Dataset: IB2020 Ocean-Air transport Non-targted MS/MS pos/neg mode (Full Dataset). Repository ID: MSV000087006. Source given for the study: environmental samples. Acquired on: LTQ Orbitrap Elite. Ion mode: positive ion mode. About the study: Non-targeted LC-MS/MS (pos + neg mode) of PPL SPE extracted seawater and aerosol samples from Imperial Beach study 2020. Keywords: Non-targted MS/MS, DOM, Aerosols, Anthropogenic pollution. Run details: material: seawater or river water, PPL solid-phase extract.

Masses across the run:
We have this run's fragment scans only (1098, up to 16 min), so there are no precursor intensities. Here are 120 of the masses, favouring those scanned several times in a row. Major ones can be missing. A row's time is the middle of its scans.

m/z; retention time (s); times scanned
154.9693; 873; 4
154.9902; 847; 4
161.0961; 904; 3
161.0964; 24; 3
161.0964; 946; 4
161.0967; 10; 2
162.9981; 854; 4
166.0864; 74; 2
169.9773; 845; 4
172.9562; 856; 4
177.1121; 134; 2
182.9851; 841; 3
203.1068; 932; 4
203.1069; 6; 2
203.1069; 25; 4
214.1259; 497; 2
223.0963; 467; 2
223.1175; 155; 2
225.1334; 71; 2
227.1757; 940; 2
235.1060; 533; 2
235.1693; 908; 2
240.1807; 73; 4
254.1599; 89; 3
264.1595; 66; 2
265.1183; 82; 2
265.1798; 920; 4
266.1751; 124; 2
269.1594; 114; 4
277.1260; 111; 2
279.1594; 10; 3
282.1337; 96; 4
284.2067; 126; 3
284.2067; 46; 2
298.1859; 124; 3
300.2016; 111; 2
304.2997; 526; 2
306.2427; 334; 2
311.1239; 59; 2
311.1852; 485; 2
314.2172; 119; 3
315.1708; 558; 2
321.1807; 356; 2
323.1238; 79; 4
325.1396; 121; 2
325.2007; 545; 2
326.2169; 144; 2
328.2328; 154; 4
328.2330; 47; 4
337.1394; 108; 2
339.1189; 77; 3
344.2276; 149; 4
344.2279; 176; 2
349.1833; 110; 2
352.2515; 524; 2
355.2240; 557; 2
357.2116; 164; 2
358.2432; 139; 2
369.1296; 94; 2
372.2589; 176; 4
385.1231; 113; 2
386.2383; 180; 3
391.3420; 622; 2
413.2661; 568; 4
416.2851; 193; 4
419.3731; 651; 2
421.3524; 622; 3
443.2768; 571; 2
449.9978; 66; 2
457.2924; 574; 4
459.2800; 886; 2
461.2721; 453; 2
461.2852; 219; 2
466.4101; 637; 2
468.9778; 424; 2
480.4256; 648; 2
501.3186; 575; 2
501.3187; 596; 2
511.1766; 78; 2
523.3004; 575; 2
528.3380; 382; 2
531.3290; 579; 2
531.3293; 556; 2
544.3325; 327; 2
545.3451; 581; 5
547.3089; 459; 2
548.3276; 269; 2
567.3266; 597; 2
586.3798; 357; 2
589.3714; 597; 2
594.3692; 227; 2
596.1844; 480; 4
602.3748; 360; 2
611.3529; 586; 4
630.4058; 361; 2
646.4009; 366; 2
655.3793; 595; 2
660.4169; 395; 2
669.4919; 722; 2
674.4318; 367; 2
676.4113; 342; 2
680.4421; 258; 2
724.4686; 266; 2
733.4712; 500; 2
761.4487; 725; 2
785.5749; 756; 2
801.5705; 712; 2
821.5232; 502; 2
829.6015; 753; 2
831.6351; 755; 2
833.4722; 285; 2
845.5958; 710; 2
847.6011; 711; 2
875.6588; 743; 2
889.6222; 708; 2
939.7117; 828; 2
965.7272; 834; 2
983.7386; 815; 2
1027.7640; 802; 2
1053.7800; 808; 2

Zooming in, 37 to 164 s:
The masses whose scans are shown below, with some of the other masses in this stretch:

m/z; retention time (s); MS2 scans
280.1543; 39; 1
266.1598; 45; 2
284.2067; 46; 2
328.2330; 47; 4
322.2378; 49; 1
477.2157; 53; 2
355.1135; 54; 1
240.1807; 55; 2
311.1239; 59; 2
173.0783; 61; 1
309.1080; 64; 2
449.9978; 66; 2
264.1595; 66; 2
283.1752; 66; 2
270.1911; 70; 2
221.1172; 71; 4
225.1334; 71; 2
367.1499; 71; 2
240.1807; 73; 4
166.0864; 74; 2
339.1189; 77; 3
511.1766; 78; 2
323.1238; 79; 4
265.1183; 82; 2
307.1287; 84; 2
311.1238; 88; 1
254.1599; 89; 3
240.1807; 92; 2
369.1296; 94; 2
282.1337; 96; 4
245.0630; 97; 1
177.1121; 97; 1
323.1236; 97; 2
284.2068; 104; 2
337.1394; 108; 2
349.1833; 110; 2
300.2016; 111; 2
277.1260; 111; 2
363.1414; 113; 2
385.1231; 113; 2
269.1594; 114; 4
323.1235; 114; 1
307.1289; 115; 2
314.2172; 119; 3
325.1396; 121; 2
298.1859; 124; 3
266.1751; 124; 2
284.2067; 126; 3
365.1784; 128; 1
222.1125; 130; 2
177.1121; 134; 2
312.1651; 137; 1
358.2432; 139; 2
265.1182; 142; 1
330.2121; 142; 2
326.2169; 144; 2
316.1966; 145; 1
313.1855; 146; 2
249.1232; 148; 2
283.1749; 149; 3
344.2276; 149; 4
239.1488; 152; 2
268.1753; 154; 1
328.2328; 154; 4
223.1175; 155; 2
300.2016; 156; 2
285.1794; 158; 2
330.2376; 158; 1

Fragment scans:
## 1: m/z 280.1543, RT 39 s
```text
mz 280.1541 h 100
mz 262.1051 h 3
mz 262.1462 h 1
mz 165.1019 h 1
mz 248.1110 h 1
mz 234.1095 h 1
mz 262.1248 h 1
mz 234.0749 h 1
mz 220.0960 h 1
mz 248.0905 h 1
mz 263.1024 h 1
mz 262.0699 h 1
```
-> Tentative composition C15H22NO4+. Another ion of the same compound would help confirm this.

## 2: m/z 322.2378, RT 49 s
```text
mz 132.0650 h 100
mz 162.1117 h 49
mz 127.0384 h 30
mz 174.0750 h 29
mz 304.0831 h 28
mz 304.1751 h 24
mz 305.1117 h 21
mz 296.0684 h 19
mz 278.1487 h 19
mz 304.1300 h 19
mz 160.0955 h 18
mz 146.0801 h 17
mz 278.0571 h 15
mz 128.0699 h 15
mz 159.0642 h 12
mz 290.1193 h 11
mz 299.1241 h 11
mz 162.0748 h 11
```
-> Ion formula C19H32NO3+; adduct and structure open. Estimated probability 0.96.
Assigned peaks: 162.1117 C7H16NO3+ loss of C12H16; 160.0955 C7H14NO3+ loss of C12H18; 146.0801 C6H12NO3+ loss of C13H20; 132.0650 C5H10NO3+ loss of C14H22; 128.0699 C6H10NO2+ loss of C13H22O; 127.0384 C6H7O3+ loss of C13H25N

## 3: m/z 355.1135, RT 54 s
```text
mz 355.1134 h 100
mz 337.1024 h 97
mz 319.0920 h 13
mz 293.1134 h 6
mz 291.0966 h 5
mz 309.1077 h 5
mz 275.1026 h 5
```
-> Ion C15H19N2O8+, likely [M+H]+ of C15H18N2O8; structure open. Estimated probability 0.87.
Assigned peaks: 355.1134 precursor; 337.1024 C15H17N2O7+ loss of H2O; 319.0920 C15H15N2O6+ loss of 2 H2O; 309.1077 C14H17N2O6+ loss of CH2O2; 293.1134 C14H17N2O5+ loss of CH2O3; 291.0966 C14H15N2O5+ loss of CH2O2 + H2O; 275.1026 C14H15N2O4+ loss of CH4O4
Structure candidates for C15H18N2O8 [M+H]+, most likely first: O=C(O)CCCC(NC=CC1=CC(C(=O)O)=NC(C(=O)O)C1)C(=O)O (in silico) (8%); Nc1c(CC(=O)O)c(N)c(CC(=O)O)c(CC(=O)O)c1CCC(=O)O (4%); Nc1c(CCC(=O)O)c(CC(=O)O)c(N)c(CC(=O)O)c1CC(=O)O (3%); not listed (85%)

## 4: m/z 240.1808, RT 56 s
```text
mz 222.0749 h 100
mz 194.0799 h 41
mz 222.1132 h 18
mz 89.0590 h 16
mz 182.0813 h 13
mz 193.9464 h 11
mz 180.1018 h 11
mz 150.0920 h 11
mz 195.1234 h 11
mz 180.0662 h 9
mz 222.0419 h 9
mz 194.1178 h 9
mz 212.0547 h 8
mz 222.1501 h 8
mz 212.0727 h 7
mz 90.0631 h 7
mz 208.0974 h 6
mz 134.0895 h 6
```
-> Ion formula C10H26NO5+; adduct and structure open. A better scan would help confirm this.

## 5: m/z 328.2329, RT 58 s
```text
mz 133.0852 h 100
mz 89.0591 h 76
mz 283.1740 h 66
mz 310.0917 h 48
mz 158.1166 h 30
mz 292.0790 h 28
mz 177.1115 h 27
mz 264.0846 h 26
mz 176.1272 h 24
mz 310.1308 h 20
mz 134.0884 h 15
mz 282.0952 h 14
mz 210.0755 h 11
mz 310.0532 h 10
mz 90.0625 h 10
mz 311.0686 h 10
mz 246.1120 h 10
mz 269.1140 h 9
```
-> Tentative composition C14H34NO7+. Estimated probability 0.67.
Assigned peaks: 283.1740 C12H27O7+ loss of C2H7N; 177.1115 C8H17O4+; 176.1272 C8H18NO3+; 158.1166 C8H16NO2+; 89.0591 C4H9O2+

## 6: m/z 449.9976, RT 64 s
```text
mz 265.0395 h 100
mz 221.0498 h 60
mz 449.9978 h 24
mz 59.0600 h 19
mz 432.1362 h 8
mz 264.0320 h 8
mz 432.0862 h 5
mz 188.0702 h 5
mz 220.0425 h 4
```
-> By mass alone: 59.0600 C2H7N2+. Tentative formulas, best first: C18H13ClN3O5S2+ 0.37. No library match.

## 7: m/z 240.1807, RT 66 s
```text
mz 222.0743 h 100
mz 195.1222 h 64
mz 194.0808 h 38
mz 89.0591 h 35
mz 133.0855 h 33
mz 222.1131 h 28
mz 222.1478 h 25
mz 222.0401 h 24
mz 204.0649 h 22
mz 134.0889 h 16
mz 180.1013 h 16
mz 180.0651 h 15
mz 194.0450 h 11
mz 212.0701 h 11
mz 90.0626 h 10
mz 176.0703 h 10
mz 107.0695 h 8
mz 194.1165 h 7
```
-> Ion formula C10H26NO5+; adduct and structure open. A better scan would help confirm this.

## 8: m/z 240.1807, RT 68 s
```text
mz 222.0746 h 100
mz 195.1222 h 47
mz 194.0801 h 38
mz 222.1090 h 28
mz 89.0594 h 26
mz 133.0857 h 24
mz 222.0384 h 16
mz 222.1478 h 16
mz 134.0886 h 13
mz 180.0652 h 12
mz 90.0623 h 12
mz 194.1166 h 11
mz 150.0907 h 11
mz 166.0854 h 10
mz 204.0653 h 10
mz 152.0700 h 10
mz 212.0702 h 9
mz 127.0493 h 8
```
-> Ion formula C10H26NO5+; adduct and structure open. A better scan would help confirm this.

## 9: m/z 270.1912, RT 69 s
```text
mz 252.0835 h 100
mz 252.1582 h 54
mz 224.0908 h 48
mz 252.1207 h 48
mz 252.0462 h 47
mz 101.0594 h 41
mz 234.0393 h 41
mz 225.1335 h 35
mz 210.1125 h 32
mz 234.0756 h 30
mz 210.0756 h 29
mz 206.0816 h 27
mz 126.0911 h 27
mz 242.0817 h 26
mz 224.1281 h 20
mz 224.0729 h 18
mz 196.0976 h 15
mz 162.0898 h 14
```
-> Precursor loses C2H7N to 225.1335. Formula: undetermined. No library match.

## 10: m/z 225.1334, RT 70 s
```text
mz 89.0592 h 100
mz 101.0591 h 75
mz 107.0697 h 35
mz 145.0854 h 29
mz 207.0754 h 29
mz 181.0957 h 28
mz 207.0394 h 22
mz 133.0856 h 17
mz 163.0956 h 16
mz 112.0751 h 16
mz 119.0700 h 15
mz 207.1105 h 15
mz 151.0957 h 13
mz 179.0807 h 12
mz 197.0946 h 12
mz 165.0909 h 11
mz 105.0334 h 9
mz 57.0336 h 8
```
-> By mass alone: 119.0700 C5H11O3+, 112.0751 C6H10NO+, 107.0697 C4H11O3+, 89.0592 C4H9O2+. Commonly read as 89.0592 (polyethylene glycol unit), though other structures fit. Formula: undetermined. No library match.

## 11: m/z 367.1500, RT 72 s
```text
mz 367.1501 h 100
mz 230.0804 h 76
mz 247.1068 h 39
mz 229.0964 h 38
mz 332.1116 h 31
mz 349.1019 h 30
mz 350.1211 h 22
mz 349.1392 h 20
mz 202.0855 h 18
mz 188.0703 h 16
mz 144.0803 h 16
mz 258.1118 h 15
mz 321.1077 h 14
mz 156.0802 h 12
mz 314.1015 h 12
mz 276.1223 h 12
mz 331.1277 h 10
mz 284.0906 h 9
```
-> [M+H]+ of C17H22N2O7; best candidate, uncertain: Tryptophan 2-C-mannoside, NC(Cc1c(C2OC(CO)C(O)C(O)C2O)[nH]c2ccccc12)C(=O)O. Estimated probability 0.60.
Assigned peaks: 367.1501 precursor; 350.1211 C17H20NO7+ loss of NH3; 349.1392 C17H21N2O6+ loss of H2O; 332.1116 C17H18NO6+ loss of H2O + NH3; 331.1277 C17H19N2O5+ loss of 2 H2O; 321.1077 C15H17N2O6+ loss of C2H6O; 314.1015 C17H16NO5+ loss of 2 H2O + NH3; 284.0906 C16H14NO4+; 276.1223 C15H18NO4+ loss of C2H5NO3; 258.1118 C15H16NO3+ loss of C2H7NO4; 247.1068 C13H15N2O3+ loss of C4H8O4; 230.0804 C13H12NO3+ loss of C4H11NO4; 229.0964 C13H13N2O2+ loss of C4H10O5; 202.0855 C12H12NO2+ loss of C5H11NO5; 188.0703 C11H10NO2+ loss of C6H13NO5; 156.0802 C11H10N+; 144.0803 C10H10N+
Structure candidates for C17H22N2O7 [M+H]+, most likely first: Tryptophan 2-C-mannoside, NC(Cc1c(C2OC(CO)C(O)C(O)C2O)[nH]c2ccccc12)C(=O)O (60%); O=C(O)C1Cc2c([nH]c3ccccc23)C(C(O)C(O)C(O)C(O)CO)N1 (10%); 1-beta-D-Glucopyranosyl-L-tryptophan, NC(Cc1cn(C2OC(CO)C(O)C(O)C2O)c2ccccc12)C(=O)O (6%); not listed (24%)

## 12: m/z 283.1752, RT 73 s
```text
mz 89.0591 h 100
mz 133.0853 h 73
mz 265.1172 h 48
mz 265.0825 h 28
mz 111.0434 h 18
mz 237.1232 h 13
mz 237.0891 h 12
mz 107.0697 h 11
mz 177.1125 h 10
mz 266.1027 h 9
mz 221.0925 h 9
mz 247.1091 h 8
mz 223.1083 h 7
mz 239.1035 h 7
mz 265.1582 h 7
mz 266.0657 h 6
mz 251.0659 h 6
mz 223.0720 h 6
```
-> By mass alone: 107.0697 C4H11O3+, 89.0591 C4H9O2+. Commonly read as 89.0591 (polyethylene glycol unit), though other structures fit. Formula: undetermined. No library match.

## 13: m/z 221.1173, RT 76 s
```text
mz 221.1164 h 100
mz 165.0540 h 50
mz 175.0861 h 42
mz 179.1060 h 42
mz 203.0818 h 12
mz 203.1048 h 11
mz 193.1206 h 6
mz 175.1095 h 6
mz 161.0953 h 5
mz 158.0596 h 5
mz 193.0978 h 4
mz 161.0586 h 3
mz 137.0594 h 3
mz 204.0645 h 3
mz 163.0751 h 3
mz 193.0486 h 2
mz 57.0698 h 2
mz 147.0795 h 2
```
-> Tentative composition C13H17O3+. Estimated probability 0.70.
Assigned peaks: 221.1164 precursor; 193.1206 C12H17O2+ loss of CO; 179.1060 C11H15O2+ loss of C2H2O; 165.0540 C9H9O3+ loss of C4H8; 163.0751 C10H11O2+ loss of C3H6O; 161.0953 C11H13O+ loss of C2H4O2; 161.0586 C10H9O2+ loss of C3H8O; 147.0795 C10H11O+ loss of C3H6O2; 137.0594 C8H9O2+ loss of C5H8O; 57.0698 C4H9+ loss of C9H8O3

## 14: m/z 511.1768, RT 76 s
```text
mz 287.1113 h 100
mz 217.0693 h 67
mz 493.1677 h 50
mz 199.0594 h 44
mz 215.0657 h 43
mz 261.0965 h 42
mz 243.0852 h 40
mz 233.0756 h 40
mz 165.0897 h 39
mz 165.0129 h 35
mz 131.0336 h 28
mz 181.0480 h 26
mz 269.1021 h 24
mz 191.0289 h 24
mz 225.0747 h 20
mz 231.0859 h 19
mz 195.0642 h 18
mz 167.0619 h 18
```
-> By mass alone: 131.0336 C5H7O4+. Tentative formulas, best first: C26H25F2N4O5+ 0.11. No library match.

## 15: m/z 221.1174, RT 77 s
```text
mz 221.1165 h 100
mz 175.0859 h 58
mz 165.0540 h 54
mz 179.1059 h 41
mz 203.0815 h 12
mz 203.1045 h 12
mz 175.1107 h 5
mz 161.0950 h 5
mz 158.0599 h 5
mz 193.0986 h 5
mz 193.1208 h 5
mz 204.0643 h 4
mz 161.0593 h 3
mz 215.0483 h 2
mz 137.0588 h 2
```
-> Tentative composition C13H17O3+. Estimated probability 0.70.
Assigned peaks: 221.1165 precursor; 193.1208 C12H17O2+ loss of CO; 179.1059 C11H15O2+ loss of C2H2O; 175.1107 C12H15O+ loss of CH2O2; 165.0540 C9H9O3+ loss of C4H8; 161.0950 C11H13O+ loss of C2H4O2; 161.0593 C10H9O2+ loss of C3H8O; 137.0588 C8H9O2+ loss of C5H8O

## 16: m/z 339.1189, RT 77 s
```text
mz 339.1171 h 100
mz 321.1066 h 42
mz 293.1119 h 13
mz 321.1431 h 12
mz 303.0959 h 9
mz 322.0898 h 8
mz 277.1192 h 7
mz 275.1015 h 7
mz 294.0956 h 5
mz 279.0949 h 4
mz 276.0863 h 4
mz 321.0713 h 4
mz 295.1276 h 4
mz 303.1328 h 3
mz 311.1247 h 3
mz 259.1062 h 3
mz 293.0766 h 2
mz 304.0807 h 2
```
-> Ion C15H19N2O7+, likely [M+H]+ of C15H18N2O7; structure open. Estimated probability 0.86.
Assigned peaks: 339.1171 precursor; 322.0898 C15H16NO7+ loss of NH3; 321.1066 C15H17N2O6+ loss of H2O; 304.0807 C15H14NO6+ loss of H2O + NH3; 303.0959 C15H15N2O5+ loss of 2 H2O; 295.1276 C14H19N2O5+ loss of CO2; 294.0956 C14H16NO6+ loss of CH3NO; 293.1119 C14H17N2O5+ loss of CH2O2; 293.0766 C13H13N2O6+ loss of C2H6O; 276.0863 C14H14NO5+ loss of CH5NO2; 275.1015 C14H15N2O4+ loss of CH2O2 + H2O; 259.1062 C14H15N2O3+ loss of CH4O4

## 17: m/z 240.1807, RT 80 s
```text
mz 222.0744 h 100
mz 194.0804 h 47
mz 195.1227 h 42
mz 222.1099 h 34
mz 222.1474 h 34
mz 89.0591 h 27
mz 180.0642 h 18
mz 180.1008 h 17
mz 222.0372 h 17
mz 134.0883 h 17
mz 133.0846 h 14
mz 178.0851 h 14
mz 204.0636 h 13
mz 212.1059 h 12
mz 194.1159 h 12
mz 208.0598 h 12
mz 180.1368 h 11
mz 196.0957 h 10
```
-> Tentative composition C10H26NO5+.

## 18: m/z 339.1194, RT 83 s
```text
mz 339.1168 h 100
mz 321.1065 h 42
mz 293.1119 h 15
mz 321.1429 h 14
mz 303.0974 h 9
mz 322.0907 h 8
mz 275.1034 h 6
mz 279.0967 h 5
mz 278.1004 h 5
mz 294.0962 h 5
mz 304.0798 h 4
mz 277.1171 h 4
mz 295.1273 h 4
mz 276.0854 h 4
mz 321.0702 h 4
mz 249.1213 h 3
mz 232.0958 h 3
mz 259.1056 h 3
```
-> Ion C15H19N2O7+, likely [M+H]+ of C15H18N2O7; structure open. Estimated probability 0.86.
Assigned peaks: 339.1168 precursor; 322.0907 C15H16NO7+ loss of NH3; 321.1065 C15H17N2O6+ loss of H2O; 304.0798 C15H14NO6+ loss of H2O + NH3; 303.0974 C15H15N2O5+ loss of 2 H2O; 295.1273 C14H19N2O5+ loss of CO2; 294.0962 C14H16NO6+ loss of CH3NO; 293.1119 C14H17N2O5+ loss of CH2O2; 279.0967 C13H15N2O5+ loss of C2H4O2; 278.1004 C14H16NO5+ loss of CH3NO2; 277.1171 C14H17N2O4+ loss of CH2O3; 276.0854 C14H14NO5+ loss of CH5NO2; 232.0958 C13H14NO3+ loss of C2H5NO4

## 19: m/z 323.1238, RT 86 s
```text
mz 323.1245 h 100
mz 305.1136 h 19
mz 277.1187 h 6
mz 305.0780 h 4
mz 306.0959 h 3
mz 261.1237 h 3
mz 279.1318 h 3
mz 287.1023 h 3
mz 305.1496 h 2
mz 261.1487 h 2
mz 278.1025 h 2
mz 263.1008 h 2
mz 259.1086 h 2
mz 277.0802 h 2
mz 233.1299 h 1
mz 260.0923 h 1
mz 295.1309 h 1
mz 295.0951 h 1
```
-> Ion formula C15H19N2O6+; adduct and structure open. A better scan would help confirm this.

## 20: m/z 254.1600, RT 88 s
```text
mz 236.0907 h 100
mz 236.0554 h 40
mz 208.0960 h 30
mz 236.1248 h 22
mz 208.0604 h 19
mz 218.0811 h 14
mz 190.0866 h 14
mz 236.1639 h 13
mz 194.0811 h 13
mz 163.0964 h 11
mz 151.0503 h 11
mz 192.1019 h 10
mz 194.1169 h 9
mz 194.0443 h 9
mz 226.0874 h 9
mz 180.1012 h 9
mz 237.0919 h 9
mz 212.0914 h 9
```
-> Ion formula C10H24NO6+; adduct and structure open. A better scan would help confirm this.

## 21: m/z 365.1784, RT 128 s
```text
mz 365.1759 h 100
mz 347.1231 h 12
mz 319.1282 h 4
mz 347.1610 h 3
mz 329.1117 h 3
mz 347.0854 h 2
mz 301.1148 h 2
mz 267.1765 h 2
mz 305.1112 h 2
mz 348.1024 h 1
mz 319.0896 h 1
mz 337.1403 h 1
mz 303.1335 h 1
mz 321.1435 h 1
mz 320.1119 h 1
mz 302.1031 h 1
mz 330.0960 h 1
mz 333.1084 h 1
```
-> Ion formula C14H30NaO9+; adduct and structure open. Another ion of the same compound would help confirm this.

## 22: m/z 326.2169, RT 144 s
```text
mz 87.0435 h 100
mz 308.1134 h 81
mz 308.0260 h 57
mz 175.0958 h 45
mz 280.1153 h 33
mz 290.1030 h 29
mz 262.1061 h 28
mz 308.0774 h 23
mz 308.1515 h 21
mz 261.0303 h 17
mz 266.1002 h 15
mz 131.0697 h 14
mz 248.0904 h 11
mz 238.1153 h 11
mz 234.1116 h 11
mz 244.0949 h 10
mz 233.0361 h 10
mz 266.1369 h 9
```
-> Tentative composition C14H32NO7+. A better scan would help confirm this.

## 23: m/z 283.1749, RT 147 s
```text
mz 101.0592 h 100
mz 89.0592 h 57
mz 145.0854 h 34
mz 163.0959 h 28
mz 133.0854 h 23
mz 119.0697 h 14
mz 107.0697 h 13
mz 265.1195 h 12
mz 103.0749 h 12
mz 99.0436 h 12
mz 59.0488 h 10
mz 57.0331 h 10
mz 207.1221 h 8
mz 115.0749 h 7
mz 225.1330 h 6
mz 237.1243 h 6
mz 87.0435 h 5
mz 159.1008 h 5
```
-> Tentative formulas, best first: C12H27O7+ 0.84. The first would be C12H26O7 as [M+H]+. If C12H27O7+: assigned ions: 225.1330 C9H21O6+, 207.1221 C9H19O5+, 163.0959 C7H15O4+, 145.0854 C7H13O3+, 119.0697 C5H11O3+, 115.0749 C6H11O2+, 107.0697 C4H11O3+, 103.0749 C5H11O2+, 101.0592 C5H9O2+, 99.0436 C5H7O2+, 89.0592 C4H9O2+, 87.0435 C4H7O2+, 59.0488 C3H7O+, 57.0331 C3H5O+. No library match.

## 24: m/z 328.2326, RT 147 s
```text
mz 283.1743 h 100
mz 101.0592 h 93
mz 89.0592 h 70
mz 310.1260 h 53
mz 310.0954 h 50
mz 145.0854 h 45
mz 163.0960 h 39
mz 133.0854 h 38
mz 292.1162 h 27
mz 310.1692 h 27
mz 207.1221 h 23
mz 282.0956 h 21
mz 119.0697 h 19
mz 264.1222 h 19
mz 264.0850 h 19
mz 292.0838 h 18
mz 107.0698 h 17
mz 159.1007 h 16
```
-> Ion C14H34NO7+, likely [M+NH4]+ of C14H30O7; structure open. A better scan would help confirm this. Estimated probability 0.72.
Assigned peaks: 283.1743 C12H27O7+ loss of C2H7N; 163.0960 C7H15O4+; 159.1007 C8H15O3+; 145.0854 C7H13O3+; 119.0697 C5H11O3+; 107.0698 C4H11O3+; 101.0592 C5H9O2+; 89.0592 C4H9O2+

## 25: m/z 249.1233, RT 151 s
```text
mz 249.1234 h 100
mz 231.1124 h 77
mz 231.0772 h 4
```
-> Ion C13H17N2O3+, likely [M+H]+ of C13H16N2O3; structure open. Estimated probability 0.71.
Assigned peaks: 249.1234 precursor; 231.1124 C13H15N2O2+ loss of H2O
Structure candidates for C13H16N2O3 [M+H]+, most likely first: CC1=C(N2CC2)C(=O)C(CCO)=C(N2CC2)C1=O (7%); Cc1c(CO)c2c(n1C)C(=O)C=C(N(C)C)C2=O (7%); not listed (86%)

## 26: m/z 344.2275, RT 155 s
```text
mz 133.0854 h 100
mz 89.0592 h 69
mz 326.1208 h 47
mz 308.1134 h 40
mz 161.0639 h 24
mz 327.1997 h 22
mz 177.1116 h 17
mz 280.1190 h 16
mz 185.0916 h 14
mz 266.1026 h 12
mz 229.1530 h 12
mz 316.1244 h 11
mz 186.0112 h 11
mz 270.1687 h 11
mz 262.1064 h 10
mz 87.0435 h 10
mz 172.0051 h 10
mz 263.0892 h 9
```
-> [M+NH4]+ of C14H30O8; best candidate, uncertain: heptaethylene glycol, OCCOCCOCCOCCOCCOCCOCCO. Estimated probability 0.63.
Assigned peaks: 327.1997 C14H31O8+ loss of NH3; 177.1116 C8H17O4+; 89.0592 C4H9O2+; 87.0435 C4H7O2+
Structure candidates for C14H30O8 [M+NH4]+, most likely first: heptaethylene glycol, OCCOCCOCCOCCOCCOCCOCCO (63%); not listed (37%)

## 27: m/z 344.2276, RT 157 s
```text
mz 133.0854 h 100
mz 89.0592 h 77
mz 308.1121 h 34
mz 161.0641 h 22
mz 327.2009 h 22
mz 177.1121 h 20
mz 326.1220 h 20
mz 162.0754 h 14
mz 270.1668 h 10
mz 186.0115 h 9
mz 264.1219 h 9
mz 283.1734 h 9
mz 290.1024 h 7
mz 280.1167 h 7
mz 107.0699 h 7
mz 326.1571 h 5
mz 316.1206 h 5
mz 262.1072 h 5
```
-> [M+NH4]+ of C14H30O8; best candidate, uncertain: heptaethylene glycol, OCCOCCOCCOCCOCCOCCOCCO. Estimated probability 0.64.
Assigned peaks: 327.2009 C14H31O8+ loss of NH3; 283.1734 C12H27O7+ loss of C2H7NO; 177.1121 C8H17O4+; 162.0754 C6H12NO4+; 107.0699 C4H11O3+; 89.0592 C4H9O2+
Structure candidates for C14H30O8 [M+NH4]+, most likely first: heptaethylene glycol, OCCOCCOCCOCCOCCOCCOCCO (64%); not listed (36%)

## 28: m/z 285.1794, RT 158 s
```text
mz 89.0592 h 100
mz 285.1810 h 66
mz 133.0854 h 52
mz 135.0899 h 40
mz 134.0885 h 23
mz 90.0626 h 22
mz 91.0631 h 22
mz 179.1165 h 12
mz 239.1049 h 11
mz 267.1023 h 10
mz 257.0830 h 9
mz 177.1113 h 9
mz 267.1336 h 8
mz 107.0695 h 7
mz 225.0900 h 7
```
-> By mass alone: 107.0695 C4H11O3+, 89.0592 C4H9O2+. Commonly read as 89.0592 (polyethylene glycol unit), though other structures fit. Formula: undetermined. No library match.

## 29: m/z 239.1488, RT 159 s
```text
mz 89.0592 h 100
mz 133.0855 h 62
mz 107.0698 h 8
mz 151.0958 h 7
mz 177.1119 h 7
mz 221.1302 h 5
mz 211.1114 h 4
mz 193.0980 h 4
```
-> [M+H]+ of C10H22O6; best candidate, uncertain: pentaethylene glycol, OCCOCCOCCOCCOCCO. Estimated probability 0.60. Likely class: Organooxygen compounds.
Assigned peaks: 177.1119 C8H17O4+ loss of C2H6O2; 151.0958 C6H15O4+ loss of C4H8O2; 107.0698 C4H11O3+ loss of C6H12O3; 89.0592 C4H9O2+ loss of C6H14O4
Structure candidates for C10H22O6 [M+H]+, most likely first: pentaethylene glycol, OCCOCCOCCOCCOCCO (60%); not listed (40%)

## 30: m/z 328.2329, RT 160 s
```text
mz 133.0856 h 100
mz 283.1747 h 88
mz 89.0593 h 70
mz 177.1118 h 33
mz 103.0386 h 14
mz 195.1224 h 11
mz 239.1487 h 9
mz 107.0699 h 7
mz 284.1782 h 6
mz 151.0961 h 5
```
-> [M+NH4]+ of C14H30O7; best candidate, uncertain: CCOCCOCCOCCOCCOCCOCCO. Estimated probability 0.62. Likely class: Organooxygen compounds.
Assigned peaks: 283.1747 C12H27O7+ loss of C2H7N; 239.1487 C10H23O6+ loss of C4H11NO; 195.1224 C8H19O5+ loss of C6H15NO2; 177.1118 C8H17O4+; 151.0961 C6H15O4+ loss of C8H19NO3; 107.0699 C4H11O3+; 103.0386 C4H7O3+; 89.0593 C4H9O2+
Structure candidates for C14H30O7 [M+NH4]+, most likely first: CCOCCOCCOCCOCCOCCOCCO (62%); not listed (38%)

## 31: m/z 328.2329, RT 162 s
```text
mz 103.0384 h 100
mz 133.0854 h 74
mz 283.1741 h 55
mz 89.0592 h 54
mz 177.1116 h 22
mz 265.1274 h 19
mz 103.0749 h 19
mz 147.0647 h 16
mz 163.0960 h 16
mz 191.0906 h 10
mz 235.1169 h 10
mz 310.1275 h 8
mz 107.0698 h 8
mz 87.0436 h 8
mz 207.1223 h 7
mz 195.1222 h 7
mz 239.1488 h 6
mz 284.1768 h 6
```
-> Ion C14H34NO7+, likely [M+NH4]+ of C14H30O7; structure open. Estimated probability 0.89. Likely class: Organooxygen compounds.
Assigned peaks: 283.1741 C12H27O7+ loss of C2H7N; 239.1488 C10H23O6+ loss of C4H11NO; 195.1222 C8H19O5+ loss of C6H15NO2; 177.1116 C8H17O4+; 163.0960 C7H15O4+; 147.0647 C6H11O4+; 107.0698 C4H11O3+; 103.0749 C5H11O2+; 103.0384 C4H7O3+; 89.0592 C4H9O2+; 87.0436 C4H7O2+

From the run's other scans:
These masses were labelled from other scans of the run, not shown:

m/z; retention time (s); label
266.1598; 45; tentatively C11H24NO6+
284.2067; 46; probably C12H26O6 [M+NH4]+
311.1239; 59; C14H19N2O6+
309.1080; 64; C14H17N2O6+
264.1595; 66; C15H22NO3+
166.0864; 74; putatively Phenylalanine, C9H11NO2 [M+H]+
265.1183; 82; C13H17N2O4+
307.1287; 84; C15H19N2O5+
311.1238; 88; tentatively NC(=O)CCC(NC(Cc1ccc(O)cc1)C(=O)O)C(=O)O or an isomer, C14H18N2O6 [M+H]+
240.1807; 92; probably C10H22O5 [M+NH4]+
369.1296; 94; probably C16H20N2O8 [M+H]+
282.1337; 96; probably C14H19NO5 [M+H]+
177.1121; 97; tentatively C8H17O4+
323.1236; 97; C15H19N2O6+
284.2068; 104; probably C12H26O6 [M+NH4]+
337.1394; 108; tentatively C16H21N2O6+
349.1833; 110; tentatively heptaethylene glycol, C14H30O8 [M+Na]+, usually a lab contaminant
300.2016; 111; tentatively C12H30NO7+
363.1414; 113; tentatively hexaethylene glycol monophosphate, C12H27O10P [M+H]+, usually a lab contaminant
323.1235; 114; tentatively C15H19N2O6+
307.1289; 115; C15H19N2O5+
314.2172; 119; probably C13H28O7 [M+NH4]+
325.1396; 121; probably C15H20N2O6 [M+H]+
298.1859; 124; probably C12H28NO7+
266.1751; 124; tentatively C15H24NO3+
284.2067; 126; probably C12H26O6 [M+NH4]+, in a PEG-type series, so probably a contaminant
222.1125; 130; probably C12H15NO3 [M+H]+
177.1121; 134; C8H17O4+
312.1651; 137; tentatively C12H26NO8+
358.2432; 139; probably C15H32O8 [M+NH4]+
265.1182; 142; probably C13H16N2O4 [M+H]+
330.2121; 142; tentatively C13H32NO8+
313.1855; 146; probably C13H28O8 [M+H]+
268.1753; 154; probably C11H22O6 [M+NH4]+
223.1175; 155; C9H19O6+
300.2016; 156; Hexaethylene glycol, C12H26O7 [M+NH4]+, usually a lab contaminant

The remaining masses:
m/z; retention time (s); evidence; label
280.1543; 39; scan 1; tentatively C15H22NO4+
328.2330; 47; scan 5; tentatively C14H34NO7+
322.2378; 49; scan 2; C19H32NO3+
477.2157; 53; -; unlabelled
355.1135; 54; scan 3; probably C15H18N2O8 [M+H]+
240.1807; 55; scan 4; probably C10H26NO5+
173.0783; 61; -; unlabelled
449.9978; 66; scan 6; unlabelled
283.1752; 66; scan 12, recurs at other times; unlabelled (perhaps background, or a peak's tail)
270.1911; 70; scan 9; unlabelled
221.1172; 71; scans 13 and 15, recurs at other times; tentatively C13H17O3+ (perhaps background, or a peak's tail)
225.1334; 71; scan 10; unlabelled
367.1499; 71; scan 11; tentatively Tryptophan 2-C-mannoside, C17H22N2O7 [M+H]+
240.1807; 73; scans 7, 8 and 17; probably C10H26NO5+
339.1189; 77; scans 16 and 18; probably C15H18N2O7 [M+H]+
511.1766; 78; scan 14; unlabelled
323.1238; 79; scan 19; probably C15H19N2O6+
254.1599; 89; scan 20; probably C10H24NO6+
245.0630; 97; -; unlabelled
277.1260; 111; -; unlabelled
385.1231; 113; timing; probably [M+Na]+ of the molecule that gives 363.1414 (tentatively hexaethylene glycol monophosphate), usually a lab contaminant
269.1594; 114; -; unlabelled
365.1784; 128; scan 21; probably C14H30NaO9+
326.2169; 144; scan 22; tentatively C14H32NO7+
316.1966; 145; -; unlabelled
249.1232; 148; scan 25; probably C13H16N2O3 [M+H]+
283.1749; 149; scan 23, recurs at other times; unlabelled (perhaps background, or a peak's tail)
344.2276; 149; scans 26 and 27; tentatively heptaethylene glycol, C14H30O8 [M+NH4]+, usually a lab contaminant
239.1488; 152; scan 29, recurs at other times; tentatively pentaethylene glycol, C10H22O6 [M+H]+, usually a lab contaminant (perhaps background, or a peak's tail)
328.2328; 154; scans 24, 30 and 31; tentatively CCOCCOCCOCCOCCOCCOCCO, C14H30O7 [M+NH4]+, usually a lab contaminant
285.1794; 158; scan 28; unlabelled
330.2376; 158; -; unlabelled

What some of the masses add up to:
- At 113 s, 2 masses probably come from one molecule, tentatively hexaethylene glycol monophosphate (C12H27O10P), usually a lab contaminant: 363.1414 [M+H]+ and 385.1231 [M+Na]+.